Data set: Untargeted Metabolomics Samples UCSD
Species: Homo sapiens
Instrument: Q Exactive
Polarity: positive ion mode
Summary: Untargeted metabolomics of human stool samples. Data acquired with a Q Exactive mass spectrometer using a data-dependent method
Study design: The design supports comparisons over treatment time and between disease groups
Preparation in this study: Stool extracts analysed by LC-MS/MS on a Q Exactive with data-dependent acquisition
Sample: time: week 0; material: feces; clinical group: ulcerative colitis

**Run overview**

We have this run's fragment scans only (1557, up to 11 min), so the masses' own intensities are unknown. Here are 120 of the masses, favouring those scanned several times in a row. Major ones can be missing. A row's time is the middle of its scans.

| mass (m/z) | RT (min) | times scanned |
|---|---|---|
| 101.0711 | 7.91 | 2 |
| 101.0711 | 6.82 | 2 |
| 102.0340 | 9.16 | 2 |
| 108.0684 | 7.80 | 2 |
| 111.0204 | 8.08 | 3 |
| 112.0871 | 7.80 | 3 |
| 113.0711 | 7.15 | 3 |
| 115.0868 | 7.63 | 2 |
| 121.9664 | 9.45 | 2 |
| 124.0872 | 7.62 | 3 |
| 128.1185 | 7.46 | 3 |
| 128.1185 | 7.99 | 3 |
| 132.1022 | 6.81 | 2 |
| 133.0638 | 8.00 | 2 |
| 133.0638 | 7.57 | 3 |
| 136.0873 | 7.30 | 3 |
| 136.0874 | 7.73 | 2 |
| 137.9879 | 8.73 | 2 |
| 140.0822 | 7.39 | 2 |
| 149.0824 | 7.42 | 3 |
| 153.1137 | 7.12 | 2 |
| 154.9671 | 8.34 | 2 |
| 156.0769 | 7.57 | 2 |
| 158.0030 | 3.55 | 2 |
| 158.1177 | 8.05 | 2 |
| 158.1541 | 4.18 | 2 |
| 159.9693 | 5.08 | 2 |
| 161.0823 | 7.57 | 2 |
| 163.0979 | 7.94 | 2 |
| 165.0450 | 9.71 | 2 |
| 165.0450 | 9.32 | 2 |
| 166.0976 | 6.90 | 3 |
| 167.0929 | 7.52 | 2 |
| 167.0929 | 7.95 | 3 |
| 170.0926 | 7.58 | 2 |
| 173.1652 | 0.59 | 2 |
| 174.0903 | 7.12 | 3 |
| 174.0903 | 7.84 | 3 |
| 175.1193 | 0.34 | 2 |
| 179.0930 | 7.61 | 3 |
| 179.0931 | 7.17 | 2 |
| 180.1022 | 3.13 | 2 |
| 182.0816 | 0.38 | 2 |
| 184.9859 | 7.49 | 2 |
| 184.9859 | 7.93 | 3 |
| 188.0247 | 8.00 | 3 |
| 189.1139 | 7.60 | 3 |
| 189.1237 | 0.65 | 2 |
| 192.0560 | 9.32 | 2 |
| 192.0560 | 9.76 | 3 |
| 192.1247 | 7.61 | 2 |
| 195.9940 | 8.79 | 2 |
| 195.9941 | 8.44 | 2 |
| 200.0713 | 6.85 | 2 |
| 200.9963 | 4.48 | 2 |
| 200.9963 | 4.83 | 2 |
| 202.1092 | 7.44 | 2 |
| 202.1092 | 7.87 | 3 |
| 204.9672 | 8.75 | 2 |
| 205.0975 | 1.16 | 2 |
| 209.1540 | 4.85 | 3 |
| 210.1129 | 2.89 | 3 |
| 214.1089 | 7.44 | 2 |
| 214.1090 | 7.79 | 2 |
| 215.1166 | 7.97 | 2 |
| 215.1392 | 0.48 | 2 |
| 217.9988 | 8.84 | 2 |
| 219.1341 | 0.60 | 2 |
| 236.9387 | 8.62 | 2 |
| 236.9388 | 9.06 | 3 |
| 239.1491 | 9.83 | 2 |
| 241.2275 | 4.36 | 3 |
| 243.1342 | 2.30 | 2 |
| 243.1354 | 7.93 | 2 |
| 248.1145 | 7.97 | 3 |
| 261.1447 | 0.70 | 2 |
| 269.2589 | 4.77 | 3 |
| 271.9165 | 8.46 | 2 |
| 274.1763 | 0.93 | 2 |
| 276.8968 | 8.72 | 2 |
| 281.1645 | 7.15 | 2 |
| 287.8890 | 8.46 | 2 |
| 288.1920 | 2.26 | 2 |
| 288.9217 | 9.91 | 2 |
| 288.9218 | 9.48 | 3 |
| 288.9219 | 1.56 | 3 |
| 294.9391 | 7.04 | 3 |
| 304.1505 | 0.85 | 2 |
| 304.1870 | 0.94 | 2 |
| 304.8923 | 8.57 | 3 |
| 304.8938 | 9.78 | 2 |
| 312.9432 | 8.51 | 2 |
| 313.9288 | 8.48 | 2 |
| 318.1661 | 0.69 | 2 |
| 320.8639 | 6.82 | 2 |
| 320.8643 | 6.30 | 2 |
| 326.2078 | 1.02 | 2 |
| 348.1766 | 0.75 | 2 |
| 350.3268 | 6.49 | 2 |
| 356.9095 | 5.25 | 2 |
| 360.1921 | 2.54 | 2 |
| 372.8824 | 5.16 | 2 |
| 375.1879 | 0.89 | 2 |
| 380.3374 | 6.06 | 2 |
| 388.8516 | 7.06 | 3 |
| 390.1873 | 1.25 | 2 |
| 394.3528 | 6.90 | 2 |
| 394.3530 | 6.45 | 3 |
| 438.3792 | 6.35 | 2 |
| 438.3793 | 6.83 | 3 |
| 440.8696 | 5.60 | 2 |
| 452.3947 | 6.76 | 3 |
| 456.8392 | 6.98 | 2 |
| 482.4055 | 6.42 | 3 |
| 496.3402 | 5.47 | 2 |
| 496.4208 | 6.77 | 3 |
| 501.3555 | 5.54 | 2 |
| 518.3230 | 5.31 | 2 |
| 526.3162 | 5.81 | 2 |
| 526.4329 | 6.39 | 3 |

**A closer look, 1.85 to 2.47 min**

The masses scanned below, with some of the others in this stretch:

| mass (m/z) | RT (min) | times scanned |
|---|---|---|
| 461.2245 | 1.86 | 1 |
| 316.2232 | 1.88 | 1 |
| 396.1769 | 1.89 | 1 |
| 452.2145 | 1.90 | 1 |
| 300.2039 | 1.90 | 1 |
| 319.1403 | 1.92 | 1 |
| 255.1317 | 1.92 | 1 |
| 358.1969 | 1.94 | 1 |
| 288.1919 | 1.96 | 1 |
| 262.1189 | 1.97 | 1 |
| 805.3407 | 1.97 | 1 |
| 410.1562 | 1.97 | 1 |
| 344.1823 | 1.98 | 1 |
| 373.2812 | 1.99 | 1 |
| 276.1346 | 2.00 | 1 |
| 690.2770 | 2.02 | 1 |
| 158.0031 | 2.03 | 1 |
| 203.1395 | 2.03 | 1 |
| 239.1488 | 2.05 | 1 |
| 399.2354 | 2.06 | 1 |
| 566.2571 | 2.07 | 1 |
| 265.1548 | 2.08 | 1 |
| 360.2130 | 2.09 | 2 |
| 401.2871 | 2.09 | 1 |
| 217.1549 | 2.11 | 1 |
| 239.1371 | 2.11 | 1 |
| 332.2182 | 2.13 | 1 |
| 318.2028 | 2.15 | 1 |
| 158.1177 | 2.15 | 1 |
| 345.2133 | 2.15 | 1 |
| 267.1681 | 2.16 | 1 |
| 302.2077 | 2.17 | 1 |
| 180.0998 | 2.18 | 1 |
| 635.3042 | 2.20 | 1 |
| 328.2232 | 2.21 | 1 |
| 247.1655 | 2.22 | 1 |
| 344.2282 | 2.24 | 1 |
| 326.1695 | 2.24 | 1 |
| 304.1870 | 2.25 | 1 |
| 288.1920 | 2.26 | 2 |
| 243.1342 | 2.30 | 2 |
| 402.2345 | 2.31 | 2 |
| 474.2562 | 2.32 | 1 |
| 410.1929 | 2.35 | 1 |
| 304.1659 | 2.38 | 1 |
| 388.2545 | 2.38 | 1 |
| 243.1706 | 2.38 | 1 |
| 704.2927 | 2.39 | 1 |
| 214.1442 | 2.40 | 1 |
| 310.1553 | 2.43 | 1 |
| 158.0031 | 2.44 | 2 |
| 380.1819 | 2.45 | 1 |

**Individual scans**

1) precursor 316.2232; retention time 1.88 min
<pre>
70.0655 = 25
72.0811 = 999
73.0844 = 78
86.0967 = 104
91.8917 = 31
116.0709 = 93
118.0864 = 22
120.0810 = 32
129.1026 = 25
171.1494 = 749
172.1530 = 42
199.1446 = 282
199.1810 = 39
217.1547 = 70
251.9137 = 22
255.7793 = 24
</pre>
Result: Likely CC(C)C(N)C(=O)NC(C(=O)NC(C(=O)O)C(C)C)C(C)C or a close isomer (C15H29N3O4, [M+H]+). Estimated probability 0.71.
Assigned peaks: m/z 217.1547 C10H21N2O3+ loss of C5H9NO; m/z 199.1446 C10H19N2O2+; m/z 171.1494 C9H19N2O+; m/z 116.0709 C5H10NO2+; m/z 86.0967 C5H12N+; m/z 72.0811 C4H10N+

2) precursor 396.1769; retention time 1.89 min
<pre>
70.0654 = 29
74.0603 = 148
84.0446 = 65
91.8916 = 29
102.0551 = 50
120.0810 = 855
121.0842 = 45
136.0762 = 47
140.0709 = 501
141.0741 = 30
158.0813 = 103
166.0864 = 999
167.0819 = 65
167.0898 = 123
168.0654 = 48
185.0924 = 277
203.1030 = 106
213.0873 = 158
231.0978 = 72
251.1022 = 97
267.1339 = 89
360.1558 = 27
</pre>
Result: Likely Glu-Thr-Phe, CC(O)C(NC(=O)C(N)CCC(=O)O)C(=O)NC(Cc1ccccc1)C(=O)O or a close isomer (C18H25N3O7, [M+H]+). Estimated probability 0.74.
Assigned peaks: m/z 267.1339 C13H19N2O4+; m/z 251.1022 C12H15N2O4+; m/z 231.0978 C9H15N2O5+; m/z 213.0873 C9H13N2O4+; m/z 203.1030 C8H15N2O4+; m/z 185.0924 C8H13N2O3+; m/z 168.0654 C8H10NO3+; m/z 167.0819 C8H11N2O2+; m/z 166.0864 C9H12NO2+; m/z 158.0813 C7H12NO3+; m/z 140.0709 C7H10NO2+; m/z 136.0762 C8H10NO+; m/z 120.0810 C8H10N+; m/z 102.0551 C4H8NO2+; m/z 84.0446 C4H6NO+; m/z 74.0603 C3H8NO+

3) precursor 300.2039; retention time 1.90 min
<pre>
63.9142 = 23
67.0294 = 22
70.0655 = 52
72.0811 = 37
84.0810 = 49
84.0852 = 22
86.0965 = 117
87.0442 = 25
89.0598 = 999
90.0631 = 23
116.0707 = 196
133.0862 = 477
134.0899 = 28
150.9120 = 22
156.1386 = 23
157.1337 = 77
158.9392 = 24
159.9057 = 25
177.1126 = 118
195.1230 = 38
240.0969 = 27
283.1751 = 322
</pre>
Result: Fragments with one fitting formula: 157.1337 C8H17N2O+, 89.0598 C4H9O2+, 86.0965 C5H12N+, 70.0655 C4H8N+. Commonly read as 89.0598 (polyethylene glycol unit), though other structures fit.

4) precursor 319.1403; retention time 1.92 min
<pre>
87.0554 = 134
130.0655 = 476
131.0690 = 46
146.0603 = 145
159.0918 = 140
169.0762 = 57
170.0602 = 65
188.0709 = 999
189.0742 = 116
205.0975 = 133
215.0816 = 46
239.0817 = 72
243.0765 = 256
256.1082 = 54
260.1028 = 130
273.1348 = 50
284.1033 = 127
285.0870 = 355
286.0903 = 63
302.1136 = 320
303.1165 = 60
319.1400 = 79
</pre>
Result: Likely Asn-Trp, NC(=O)CC(N)C(=O)NC(Cc1c[nH]c2ccccc12)C(=O)O or a close isomer (C15H18N4O4, [M+H]+). Estimated probability 0.71.
Assigned peaks: m/z 319.1400 C15H19N4O4+ (precursor); m/z 302.1136 C15H16N3O4+ loss of NH3; m/z 284.1033 C15H14N3O3+ loss of H2O + NH3; m/z 273.1348 C14H17N4O2+ loss of CH2O2; m/z 260.1028 C13H14N3O3+ loss of C2H5NO; m/z 256.1082 C14H14N3O2+ loss of CH5NO2; m/z 243.0765 C13H11N2O3+ loss of C2H8N2O; m/z 239.0817 C14H11N2O2+; m/z 215.0816 C12H11N2O2+; m/z 205.0975 C11H13N2O2+; m/z 188.0709 C11H10NO2+; m/z 170.0602 C11H8NO+; m/z 169.0762 C11H9N2+; m/z 159.0918 C10H11N2+; m/z 146.0603 C9H8NO+; m/z 130.0655 C9H8N+; m/z 87.0554 C3H7N2O+

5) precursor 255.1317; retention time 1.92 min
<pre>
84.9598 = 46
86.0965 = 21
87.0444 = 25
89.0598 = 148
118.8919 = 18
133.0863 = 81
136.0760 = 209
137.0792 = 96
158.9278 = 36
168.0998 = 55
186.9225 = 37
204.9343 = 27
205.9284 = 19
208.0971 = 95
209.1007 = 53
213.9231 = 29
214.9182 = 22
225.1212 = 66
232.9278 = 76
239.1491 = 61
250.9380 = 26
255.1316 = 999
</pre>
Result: Ion C10H20N2NaO4+, likely [M+Na]+ of C10H20N2O4; structure open. Estimated probability 0.85.
Assigned peaks: m/z 255.1316 C10H20N2NaO4+ (precursor); m/z 225.1212 C9H18N2NaO3+ loss of CH2O; m/z 168.0998 C7H15NNaO2+ loss of C3H5NO2; m/z 136.0760 C8H10NO+; m/z 133.0863 C6H13O3+; m/z 89.0598 C4H9O2+; m/z 87.0444 C4H7O2+; m/z 86.0965 C5H12N+

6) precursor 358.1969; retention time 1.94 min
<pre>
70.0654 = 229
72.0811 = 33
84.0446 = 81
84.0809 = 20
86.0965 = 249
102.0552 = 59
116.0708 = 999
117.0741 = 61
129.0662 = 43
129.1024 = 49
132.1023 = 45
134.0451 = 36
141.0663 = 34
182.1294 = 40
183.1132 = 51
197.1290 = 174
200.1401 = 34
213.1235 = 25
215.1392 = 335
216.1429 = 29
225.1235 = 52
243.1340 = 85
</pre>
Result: Ion C16H28N3O6+, likely [M+H]+ of C16H27N3O6; structure open. Estimated probability 0.95.
Assigned peaks: m/z 243.1340 C11H19N2O4+; m/z 225.1235 C11H17N2O3+; m/z 215.1392 C10H19N2O3+; m/z 197.1290 C10H17N2O2+; m/z 183.1132 C9H15N2O2+; m/z 132.1023 C6H14NO2+; m/z 129.1024 C6H13N2O+; m/z 129.0662 C5H9N2O2+; m/z 116.0708 C5H10NO2+; m/z 102.0552 C4H8NO2+; m/z 86.0965 C5H12N+; m/z 84.0446 C4H6NO+; m/z 70.0654 C4H8N+
Possible structures for C16H27N3O6 [M+H]+ (probability): Glu-Leu-Pro, CC(C)CC(NC(=O)C(N)CCC(=O)O)C(=O)N1CCCC1C(=O)O 0.09; Ile-Glu-Pro, CCC(C)C(N)C(=O)NC(CCC(=O)O)C(=O)N1CCCC1C(=O)O 0.05; Leu-Glu-Pro, CC(C)CC(N)C(=O)NC(CCC(=O)O)C(=O)N1CCCC1C(=O)O 0.04; Glu-Ile-Pro, CCC(C)C(NC(=O)C(N)CCC(=O)O)C(=O)N1CCCC1C(=O)O 0.03; other 0.79

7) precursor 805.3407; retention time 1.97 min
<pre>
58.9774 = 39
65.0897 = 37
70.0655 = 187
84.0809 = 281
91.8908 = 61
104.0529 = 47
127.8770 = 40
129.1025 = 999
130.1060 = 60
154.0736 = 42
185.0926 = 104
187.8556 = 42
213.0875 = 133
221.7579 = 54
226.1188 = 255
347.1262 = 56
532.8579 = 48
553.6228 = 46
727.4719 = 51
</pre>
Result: Ion C32H53N8O14S+, likely [M+H]+ of C32H52N8O14S; structure open. Estimated probability 0.71.
Assigned peaks: m/z 347.1262 C18H15N6O2+; m/z 226.1188 C10H16N3O3+; m/z 129.1025 C6H13N2O+; m/z 104.0529 C4H10NS+; m/z 84.0809 C5H10N+; m/z 70.0655 C4H8N+
Possible structures for C32H52N8O14S [M+H]+ (probability): CSCCC(NC(=O)C(CC(=O)O)NC(=O)C1CCCN1C(=O)C(CCC(=O)O)NC(=O)C(CCCCN)NC(=O)C(N)CC(=O)O)C(=O)NC(C)C(=O)O (in silico) 0.07; CSCCC(NC(=O)C(CC(=O)O)NC(=O)C1CCCN1C(=O)C(CCCCN)NC(=O)C(CC(=O)O)NC(=O)C(CO)NC(C)=O)C(=O)NC(C)C(=O)O 0.06; other 0.87

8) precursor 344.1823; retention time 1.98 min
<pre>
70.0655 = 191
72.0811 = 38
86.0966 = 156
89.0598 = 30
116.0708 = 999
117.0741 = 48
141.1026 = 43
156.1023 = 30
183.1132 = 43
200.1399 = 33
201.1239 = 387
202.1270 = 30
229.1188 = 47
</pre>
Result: Tentatively Asp-Ile-Pro, CCC(C)C(NC(=O)C(N)CC(=O)O)C(=O)N1CCCC1C(=O)O or a related isomer (C15H25N3O6, [M+H]+). Estimated probability 0.58. Class: Carboxylic acids and derivatives.
Assigned peaks: m/z 229.1188 C10H17N2O4+; m/z 201.1239 C9H17N2O3+; m/z 183.1132 C9H15N2O2+; m/z 141.1026 C7H13N2O+; m/z 116.0708 C5H10NO2+; m/z 86.0966 C5H12N+; m/z 70.0655 C4H8N+

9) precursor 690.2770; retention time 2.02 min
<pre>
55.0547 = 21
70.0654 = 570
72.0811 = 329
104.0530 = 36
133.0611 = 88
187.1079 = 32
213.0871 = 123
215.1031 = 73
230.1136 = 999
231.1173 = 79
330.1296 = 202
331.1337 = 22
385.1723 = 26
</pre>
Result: The ion is C27H44N7O12S+. Estimated probability 0.98.
Assigned peaks: m/z 330.1296 C13H20N3O7+; m/z 230.1136 C9H16N3O4+; m/z 215.1031 C9H15N2O4+; m/z 213.0871 C9H13N2O4+; m/z 133.0611 C4H9N2O3+; m/z 72.0811 C4H10N+; m/z 70.0654 C4H8N+

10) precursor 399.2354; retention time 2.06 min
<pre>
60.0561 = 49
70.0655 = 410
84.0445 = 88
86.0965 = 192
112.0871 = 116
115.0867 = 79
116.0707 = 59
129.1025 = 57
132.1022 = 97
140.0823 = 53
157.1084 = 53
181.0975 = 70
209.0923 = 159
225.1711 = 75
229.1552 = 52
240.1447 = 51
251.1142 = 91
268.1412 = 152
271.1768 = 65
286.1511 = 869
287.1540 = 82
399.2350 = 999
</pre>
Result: Reads as magnesium adduct ion (MgC18H35N2O6+). Estimated probability 0.51.

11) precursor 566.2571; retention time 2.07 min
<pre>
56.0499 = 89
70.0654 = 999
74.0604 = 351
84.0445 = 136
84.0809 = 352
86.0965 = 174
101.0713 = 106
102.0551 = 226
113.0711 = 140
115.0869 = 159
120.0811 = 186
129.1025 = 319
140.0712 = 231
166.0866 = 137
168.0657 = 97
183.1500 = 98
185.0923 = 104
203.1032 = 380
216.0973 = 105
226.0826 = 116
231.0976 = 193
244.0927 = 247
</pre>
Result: Fragments with one fitting formula: 168.0657 C8H10NO3+, 166.0866 C9H12NO2+, 140.0712 C7H10NO2+, 129.1025 C6H13N2O+, 120.0811 C8H10N+, 115.0869 C5H11N2O+, 113.0711 C5H9N2O+, 102.0551 C4H8NO2+, 101.0713 C4H9N2O+, 86.0965 C5H12N+, 84.0809 C5H10N+, 84.0445 C4H6NO+, 74.0604 C3H8NO+, 70.0654 C4H8N+, 56.0499 C3H6N+. Commonly read as 120.0811 (phenylalanine immonium), 86.0965 (leucine or isoleucine immonium), 84.0809 (lysine or pipecolate immonium), though other structures fit. Ranked ion formulas (unconfirmed): C23H40N3O13+ 0.08.

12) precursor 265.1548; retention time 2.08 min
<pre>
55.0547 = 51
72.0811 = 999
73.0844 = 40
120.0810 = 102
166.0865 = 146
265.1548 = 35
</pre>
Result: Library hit: Valylphenylalanine; C14H20N2O3; [M+H]+; C(N)(C(=O)NC(Cc1ccccc1)C(=O)O)C(C)C.
Assigned peaks: m/z 265.1548 C14H21N2O3+ (precursor); m/z 166.0865 C9H12NO2+ loss of C5H9NO; m/z 120.0810 C8H10N+ phenylalanine immonium; m/z 72.0811 C4H10N+ valine immonium; m/z 55.0547 C4H7+

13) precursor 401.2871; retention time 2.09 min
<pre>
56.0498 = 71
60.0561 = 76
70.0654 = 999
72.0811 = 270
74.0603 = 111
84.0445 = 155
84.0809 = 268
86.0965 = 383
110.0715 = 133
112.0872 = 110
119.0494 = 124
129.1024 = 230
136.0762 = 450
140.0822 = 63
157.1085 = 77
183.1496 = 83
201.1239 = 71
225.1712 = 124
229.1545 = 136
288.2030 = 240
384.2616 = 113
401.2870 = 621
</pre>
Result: Ion C18H37N6O4+, likely [M+H]+ of C18H36N6O4; structure open. Estimated probability 0.95.
Assigned peaks: m/z 401.2870 C18H37N6O4+ (precursor); m/z 384.2616 C18H34N5O4+ loss of NH3; m/z 288.2030 C12H26N5O3+; m/z 229.1545 C11H21N2O3+; m/z 225.1712 C11H21N4O+; m/z 201.1239 C9H17N2O3+; m/z 183.1496 C10H19N2O+; m/z 157.1085 C6H13N4O+; m/z 140.0822 C6H10N3O+; m/z 136.0762 C8H10NO+; m/z 129.1024 C6H13N2O+; m/z 119.0494 C8H7O+; m/z 112.0872 C5H10N3+; m/z 110.0715 C5H8N3+; m/z 86.0965 C5H12N+; m/z 84.0809 C5H10N+; m/z 84.0445 C4H6NO+; m/z 74.0603 C3H8NO+; m/z 72.0811 C4H10N+; m/z 70.0654 C4H8N+; m/z 56.0498 C3H6N+

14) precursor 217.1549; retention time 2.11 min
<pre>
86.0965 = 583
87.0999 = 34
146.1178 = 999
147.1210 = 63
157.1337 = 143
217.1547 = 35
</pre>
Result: Ion C10H21N2O3+, likely [M+H]+ of C10H20N2O3; structure open. Estimated probability 0.99.
Assigned peaks: m/z 217.1547 C10H21N2O3+ (precursor); m/z 157.1337 C8H17N2O+ loss of C2H4O2; m/z 146.1178 C7H16NO2+ loss of C3H5NO; m/z 86.0965 C5H12N+

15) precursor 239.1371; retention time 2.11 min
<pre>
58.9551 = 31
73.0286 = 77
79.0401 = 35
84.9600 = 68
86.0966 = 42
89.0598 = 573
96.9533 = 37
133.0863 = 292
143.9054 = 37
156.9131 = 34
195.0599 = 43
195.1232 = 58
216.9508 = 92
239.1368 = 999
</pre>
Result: Appears at about the same time as scan 14, and together they fit one molecule, C10H20N2O3, as [M+H]+ there and [M+Na]+ here. So this ion is probably C10H20N2NaO3+.
Assigned peaks: m/z 239.1368 C10H20N2NaO3+ (precursor); m/z 133.0863 C6H13O3+; m/z 89.0598 C4H9O2+; m/z 86.0966 C5H12N+; m/z 73.0286 C3H5O2+

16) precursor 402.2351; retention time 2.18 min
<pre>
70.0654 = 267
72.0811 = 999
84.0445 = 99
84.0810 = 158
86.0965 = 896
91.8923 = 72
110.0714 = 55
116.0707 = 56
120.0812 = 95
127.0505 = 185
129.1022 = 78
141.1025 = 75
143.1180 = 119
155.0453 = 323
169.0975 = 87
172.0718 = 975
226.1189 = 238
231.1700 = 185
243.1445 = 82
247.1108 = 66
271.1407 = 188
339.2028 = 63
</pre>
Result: Ion C17H32N5O6+, likely [M+H]+ of C17H31N5O6; structure open. Estimated probability 0.98.
Assigned peaks: m/z 339.2028 C16H27N4O4+ loss of CH5NO2; m/z 271.1407 C11H19N4O4+; m/z 231.1700 C11H23N2O3+; m/z 226.1189 C10H16N3O3+; m/z 172.0718 C6H10N3O3+; m/z 169.0975 C8H13N2O2+; m/z 155.0453 C6H7N2O3+; m/z 143.1180 C7H15N2O+; m/z 141.1025 C7H13N2O+; m/z 129.1022 C6H13N2O+; m/z 127.0505 C5H7N2O2+; m/z 120.0812 C8H10N+; m/z 116.0707 C5H10NO2+; m/z 110.0714 C5H8N3+; m/z 86.0965 C5H12N+; m/z 84.0810 C5H10N+; m/z 84.0445 C4H6NO+; m/z 72.0811 C4H10N+; m/z 70.0654 C4H8N+

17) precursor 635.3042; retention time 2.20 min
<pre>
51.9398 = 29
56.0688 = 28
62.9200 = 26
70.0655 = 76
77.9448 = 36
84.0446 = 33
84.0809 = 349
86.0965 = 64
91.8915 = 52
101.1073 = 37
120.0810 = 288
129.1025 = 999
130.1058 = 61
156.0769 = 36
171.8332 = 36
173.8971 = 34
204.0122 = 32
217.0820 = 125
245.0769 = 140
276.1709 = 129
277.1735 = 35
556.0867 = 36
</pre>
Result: Ion C29H43N6O10+, likely [M+H]+ of C29H42N6O10; structure open. Estimated probability 0.96. Class: Polypeptides.
Assigned peaks: m/z 276.1709 C15H22N3O2+; m/z 245.0769 C9H13N2O6+; m/z 217.0820 C8H13N2O5+; m/z 129.1025 C6H13N2O+; m/z 120.0810 C8H10N+; m/z 86.0965 C5H12N+; m/z 84.0809 C5H10N+; m/z 70.0655 C4H8N+
Possible structures for C29H42N6O10 [M+H]+ (probability): NCCCCC(NC(=O)C(Cc1ccccc1)NC(=O)C(CCC(=O)O)NC(=O)C(N)CC(=O)O)C(=O)N1CCCC1C(=O)O (in silico) 0.20; other 0.80

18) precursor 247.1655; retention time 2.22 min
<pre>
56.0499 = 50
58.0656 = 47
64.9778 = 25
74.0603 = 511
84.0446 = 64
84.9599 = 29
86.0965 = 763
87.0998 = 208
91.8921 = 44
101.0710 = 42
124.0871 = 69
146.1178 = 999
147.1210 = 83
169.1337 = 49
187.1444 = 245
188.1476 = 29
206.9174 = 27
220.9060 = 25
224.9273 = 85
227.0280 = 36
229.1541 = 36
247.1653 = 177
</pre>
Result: Level 3: related to the [M+H]+ ion of Thr-Ile, CCC(C)C(NC(=O)C(N)C(C)O)C(=O)O, with +CH2 (+14.0157 Da). Likely C11H22N2O4, observed as [M+H]+. Most simply one more CH2 (methylated form or homolog), position undetermined. The scaffold is a hypothesis.
Assigned peaks: m/z 247.1653 C11H23N2O4+ (precursor); m/z 229.1541 C11H21N2O3+ loss of H2O; m/z 187.1444 C9H19N2O2+ loss of C2H4O2; m/z 169.1337 C9H17N2O+ loss of C2H6O3; m/z 146.1178 C7H16NO2+; m/z 101.0710 C4H9N2O+; m/z 86.0965 C5H12N+; m/z 84.0446 C4H6NO+; m/z 74.0603 C3H8NO+; m/z 58.0656 C3H8N+; m/z 56.0499 C3H6N+

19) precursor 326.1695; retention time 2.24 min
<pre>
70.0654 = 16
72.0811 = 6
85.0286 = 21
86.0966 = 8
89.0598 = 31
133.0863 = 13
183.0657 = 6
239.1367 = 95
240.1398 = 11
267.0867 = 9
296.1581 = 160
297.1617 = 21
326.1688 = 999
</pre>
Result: Ion C13H25N3NaO5+, likely [M+Na]+ of C13H25N3O5; structure open. Estimated probability 0.93.
Assigned peaks: m/z 326.1688 C13H25N3NaO5+ (precursor); m/z 296.1581 C12H23N3NaO4+ loss of CH2O; m/z 239.1367 C10H20N2NaO3+ loss of C3H5NO2; m/z 183.0657 C9H11O4+; m/z 133.0863 C6H13O3+; m/z 89.0598 C4H9O2+; m/z 86.0966 C5H12N+; m/z 85.0286 C4H5O2+; m/z 70.0654 C4H8N+

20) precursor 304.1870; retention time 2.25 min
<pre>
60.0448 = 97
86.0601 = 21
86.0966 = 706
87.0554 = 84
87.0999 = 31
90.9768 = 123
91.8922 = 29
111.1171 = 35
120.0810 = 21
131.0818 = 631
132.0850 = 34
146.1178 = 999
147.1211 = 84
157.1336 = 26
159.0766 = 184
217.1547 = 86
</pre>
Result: Comes out with scan 19, and together they fit one molecule, C13H25N3O5, as [M+Na]+ there and [M+H]+ here. So this ion is probably C13H26N3O5+.
Assigned peaks: m/z 217.1547 C10H21N2O3+ loss of C3H5NO2; m/z 159.0766 C6H11N2O3+; m/z 146.1178 C7H16NO2+; m/z 131.0818 C5H11N2O2+; m/z 87.0554 C3H7N2O+; m/z 86.0966 C5H12N+; m/z 60.0448 C2H6NO+

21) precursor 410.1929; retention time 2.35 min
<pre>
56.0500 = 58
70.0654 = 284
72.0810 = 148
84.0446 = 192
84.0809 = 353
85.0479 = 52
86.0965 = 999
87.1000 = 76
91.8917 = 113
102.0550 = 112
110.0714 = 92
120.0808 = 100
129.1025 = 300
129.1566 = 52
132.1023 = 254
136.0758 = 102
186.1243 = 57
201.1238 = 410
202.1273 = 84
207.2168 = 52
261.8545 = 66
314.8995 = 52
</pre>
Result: Ion C19H28N3O7+, likely [M+H]+ of C19H27N3O7; structure open. Estimated probability 0.94.
Assigned peaks: m/z 201.1238 C9H17N2O3+; m/z 186.1243 C8H16N3O2+; m/z 136.0758 C8H10NO+; m/z 132.1023 C6H14NO2+; m/z 129.1025 C6H13N2O+; m/z 120.0808 C8H10N+; m/z 110.0714 C5H8N3+; m/z 102.0550 C4H8NO2+; m/z 86.0965 C5H12N+; m/z 84.0809 C5H10N+; m/z 84.0446 C4H6NO+; m/z 72.0810 C4H10N+; m/z 70.0654 C4H8N+; m/z 56.0500 C3H6N+

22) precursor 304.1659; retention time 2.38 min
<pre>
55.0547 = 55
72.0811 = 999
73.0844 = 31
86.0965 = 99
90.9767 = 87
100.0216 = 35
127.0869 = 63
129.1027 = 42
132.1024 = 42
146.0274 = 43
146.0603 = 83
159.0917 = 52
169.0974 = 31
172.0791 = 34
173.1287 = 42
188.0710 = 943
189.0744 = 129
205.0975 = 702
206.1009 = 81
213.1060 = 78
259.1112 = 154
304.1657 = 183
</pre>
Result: [M+H]+ of Val-trp (C16H21N3O3); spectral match. CC(C)C(N)C(=O)NC(Cc1c[nH]c2ccccc12)C(=O)O.
Assigned peaks: m/z 304.1657 C16H22N3O3+ (precursor); m/z 205.0975 C11H13N2O2+ loss of C5H9NO; m/z 188.0710 C11H10NO2+; m/z 173.1287 C8H17N2O2+; m/z 159.0917 C10H11N2+ tryptophan immonium; m/z 146.0603 C9H8NO+; m/z 129.1027 C6H13N2O+; m/z 127.0869 C6H11N2O+; m/z 86.0965 C5H12N+; m/z 72.0811 C4H10N+ valine immonium; m/z 55.0547 C4H7+

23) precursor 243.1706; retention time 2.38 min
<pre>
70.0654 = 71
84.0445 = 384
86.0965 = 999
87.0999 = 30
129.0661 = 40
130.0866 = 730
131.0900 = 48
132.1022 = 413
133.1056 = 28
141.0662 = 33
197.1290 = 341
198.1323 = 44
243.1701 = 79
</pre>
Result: Tentative composition C12H23N2O3+. Estimated probability 0.83.
Assigned peaks: m/z 243.1701 C12H23N2O3+ (precursor); m/z 197.1290 C10H17N2O2+ loss of C2H6O; m/z 132.1022 C6H14NO2+; m/z 130.0866 C6H12NO2+; m/z 86.0965 C5H12N+; m/z 84.0445 C4H6NO+; m/z 70.0654 C4H8N+

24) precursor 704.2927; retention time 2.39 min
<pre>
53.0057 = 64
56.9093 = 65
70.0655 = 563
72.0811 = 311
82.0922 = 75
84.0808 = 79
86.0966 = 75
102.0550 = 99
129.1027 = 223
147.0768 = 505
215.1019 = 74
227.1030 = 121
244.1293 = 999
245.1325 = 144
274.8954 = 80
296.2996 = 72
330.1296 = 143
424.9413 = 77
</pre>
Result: Ion C28H46N7O12S+, likely [M+H]+ of C28H45N7O12S; structure open. Estimated probability 0.96.
Assigned peaks: m/z 330.1296 C13H20N3O7+; m/z 244.1293 C10H18N3O4+; m/z 227.1030 C10H15N2O4+; m/z 147.0768 C5H11N2O3+; m/z 129.1027 C6H13N2O+; m/z 102.0550 C4H8NO2+; m/z 86.0966 C5H12N+; m/z 84.0808 C5H10N+; m/z 72.0811 C4H10N+; m/z 70.0655 C4H8N+

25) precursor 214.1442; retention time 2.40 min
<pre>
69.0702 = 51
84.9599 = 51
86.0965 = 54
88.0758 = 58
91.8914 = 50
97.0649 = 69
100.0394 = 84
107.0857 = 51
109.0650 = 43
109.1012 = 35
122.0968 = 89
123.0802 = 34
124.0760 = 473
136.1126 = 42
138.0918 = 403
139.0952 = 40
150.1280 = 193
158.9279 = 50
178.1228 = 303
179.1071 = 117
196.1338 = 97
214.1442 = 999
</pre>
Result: The ion is C11H20NO3+. Estimated probability 0.99.
Assigned peaks: m/z 214.1442 C11H20NO3+ (precursor); m/z 196.1338 C11H18NO2+ loss of H2O; m/z 179.1071 C11H15O2+ loss of H2O + NH3; m/z 178.1228 C11H16NO+ loss of 2 H2O; m/z 150.1280 C10H16N+ loss of CH2O2 + H2O; m/z 138.0918 C8H12NO+ loss of C3H8O2; m/z 136.1126 C9H14N+ loss of C2H6O3; m/z 124.0760 C7H10NO+ loss of C4H10O2; m/z 123.0802 C8H11O+ loss of C3H9NO2; m/z 122.0968 C8H12N+ loss of C3H8O3; m/z 109.1012 C8H13+; m/z 109.0650 C7H9O+; m/z 107.0857 C8H11+; m/z 100.0394 C4H6NO2+; m/z 97.0649 C6H9O+; m/z 88.0758 C4H10NO+; m/z 86.0965 C5H12N+; m/z 69.0702 C5H9+

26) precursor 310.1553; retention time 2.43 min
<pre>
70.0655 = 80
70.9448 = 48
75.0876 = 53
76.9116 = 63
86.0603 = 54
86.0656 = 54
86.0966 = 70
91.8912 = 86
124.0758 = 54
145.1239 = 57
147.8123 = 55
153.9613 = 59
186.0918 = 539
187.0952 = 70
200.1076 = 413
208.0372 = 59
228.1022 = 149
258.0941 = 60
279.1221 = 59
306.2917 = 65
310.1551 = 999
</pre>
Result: Ion C18H20N3O2+, likely [M+H]+ of C18H19N3O2; structure open. Estimated probability 0.99. Class: Indoles and derivatives.
Assigned peaks: m/z 310.1551 C18H20N3O2+ (precursor); m/z 228.1022 C14H14NO2+ loss of C4H6N2; m/z 200.1076 C13H14NO+; m/z 186.0918 C12H12NO+; m/z 124.0758 C7H10NO+; m/z 86.0966 C5H12N+; m/z 86.0603 C4H8NO+; m/z 70.0655 C4H8N+
Possible structures for C18H19N3O2 [M+H]+ (probability): Cc1nccn1CC1CCc2c(c3cc(O)ccc3n2C)C1=O 0.29; Cc1nccn1CC1CCc2c(c3ccc(O)cc3n2C)C1=O 0.23; Cc1nccn1CC1CCc2c(c3cccc(O)c3n2C)C1=O 0.19; Cc1nccn1CC1CCc2c(c3c(O)cccc3n2C)C1=O (in silico) 0.03; other 0.26

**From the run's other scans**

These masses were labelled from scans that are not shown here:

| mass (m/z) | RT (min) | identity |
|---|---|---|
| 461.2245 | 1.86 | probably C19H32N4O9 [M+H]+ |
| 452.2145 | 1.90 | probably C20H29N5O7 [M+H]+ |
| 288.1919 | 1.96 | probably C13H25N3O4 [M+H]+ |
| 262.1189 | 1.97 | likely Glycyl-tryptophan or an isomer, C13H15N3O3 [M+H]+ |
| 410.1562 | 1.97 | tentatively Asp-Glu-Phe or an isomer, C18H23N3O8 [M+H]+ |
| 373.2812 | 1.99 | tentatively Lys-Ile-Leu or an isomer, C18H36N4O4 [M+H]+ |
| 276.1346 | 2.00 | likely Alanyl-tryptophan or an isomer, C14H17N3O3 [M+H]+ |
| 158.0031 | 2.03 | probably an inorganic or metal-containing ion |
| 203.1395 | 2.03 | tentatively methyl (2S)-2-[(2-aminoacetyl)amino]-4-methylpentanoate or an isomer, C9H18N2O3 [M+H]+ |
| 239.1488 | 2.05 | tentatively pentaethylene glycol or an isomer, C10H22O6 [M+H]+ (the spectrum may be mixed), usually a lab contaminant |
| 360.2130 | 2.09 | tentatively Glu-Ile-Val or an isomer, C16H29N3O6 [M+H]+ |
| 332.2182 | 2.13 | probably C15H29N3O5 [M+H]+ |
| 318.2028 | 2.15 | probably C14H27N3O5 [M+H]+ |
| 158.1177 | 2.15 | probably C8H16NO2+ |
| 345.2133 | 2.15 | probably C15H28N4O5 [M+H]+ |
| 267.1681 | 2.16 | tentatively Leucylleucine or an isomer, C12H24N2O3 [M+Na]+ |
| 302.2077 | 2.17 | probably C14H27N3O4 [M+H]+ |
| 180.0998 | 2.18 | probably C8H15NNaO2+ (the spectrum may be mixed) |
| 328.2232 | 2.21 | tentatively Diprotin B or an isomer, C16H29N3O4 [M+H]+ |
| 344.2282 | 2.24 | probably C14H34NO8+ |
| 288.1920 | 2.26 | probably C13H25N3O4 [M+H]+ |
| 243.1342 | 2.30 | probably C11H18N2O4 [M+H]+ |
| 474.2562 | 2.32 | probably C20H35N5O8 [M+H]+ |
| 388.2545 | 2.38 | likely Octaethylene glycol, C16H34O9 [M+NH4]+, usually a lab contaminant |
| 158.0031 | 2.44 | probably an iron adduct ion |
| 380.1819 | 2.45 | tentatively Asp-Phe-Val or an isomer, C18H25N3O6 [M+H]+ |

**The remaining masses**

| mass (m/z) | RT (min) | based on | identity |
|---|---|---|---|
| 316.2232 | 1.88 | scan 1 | likely CC(C)C(N)C(=O)NC(C(=O)NC(C(=O)O)C(C)C)C(C)C or an isomer, C15H29N3O4 [M+H]+ |
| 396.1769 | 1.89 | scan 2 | likely Glu-Thr-Phe or an isomer, C18H25N3O7 [M+H]+ |
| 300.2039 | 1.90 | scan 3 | unknown |
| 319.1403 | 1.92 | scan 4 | likely Asn-Trp or an isomer, C15H18N4O4 [M+H]+ |
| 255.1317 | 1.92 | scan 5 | probably C10H20N2O4 [M+Na]+ |
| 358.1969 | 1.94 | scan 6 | probably C16H27N3O6 [M+H]+ |
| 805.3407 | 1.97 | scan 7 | probably C32H52N8O14S [M+H]+ |
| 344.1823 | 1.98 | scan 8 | tentatively Asp-Ile-Pro or an isomer, C15H25N3O6 [M+H]+ |
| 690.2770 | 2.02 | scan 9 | C27H44N7O12S+ |
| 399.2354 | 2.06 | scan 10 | probably a magnesium adduct ion |
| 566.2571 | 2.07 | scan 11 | unknown |
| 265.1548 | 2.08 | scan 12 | putatively Valylphenylalanine, C14H20N2O3 [M+H]+ |
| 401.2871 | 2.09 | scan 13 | probably C18H36N6O4 [M+H]+ |
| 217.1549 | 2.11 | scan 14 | probably C10H20N2O3 [M+H]+ |
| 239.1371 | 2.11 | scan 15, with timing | probably [M+Na]+ of the molecule that gives 217.1549 (C10H20N2O3) |
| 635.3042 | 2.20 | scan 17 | probably C29H42N6O10 [M+H]+ |
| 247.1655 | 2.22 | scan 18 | probably C11H22N2O4 [M+H]+ |
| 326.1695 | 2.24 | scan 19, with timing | probably [M+Na]+ of the molecule that gives 304.1870 (C13H25N3O5) |
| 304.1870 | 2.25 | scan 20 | probably C13H25N3O5 [M+H]+ |
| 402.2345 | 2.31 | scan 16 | probably C17H31N5O6 [M+H]+ |
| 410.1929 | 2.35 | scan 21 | probably C19H27N3O7 [M+H]+ |
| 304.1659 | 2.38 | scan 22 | putatively Val-trp, C16H21N3O3 [M+H]+ |
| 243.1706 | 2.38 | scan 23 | tentatively C12H23N2O3+ |
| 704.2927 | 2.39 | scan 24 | probably C28H45N7O12S [M+H]+ |
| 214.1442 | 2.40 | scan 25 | C11H20NO3+ |
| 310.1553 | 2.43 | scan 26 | probably C18H19N3O2 [M+H]+ |

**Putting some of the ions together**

- At 2.11 min, 2 masses probably come from one molecule, C10H20N2O3: 217.1549 [M+H]+ and 239.1371 [M+Na]+.
- At 2.25 min, 2 masses probably come from one molecule, C13H25N3O5: 304.1870 [M+H]+ and 326.1695 [M+Na]+.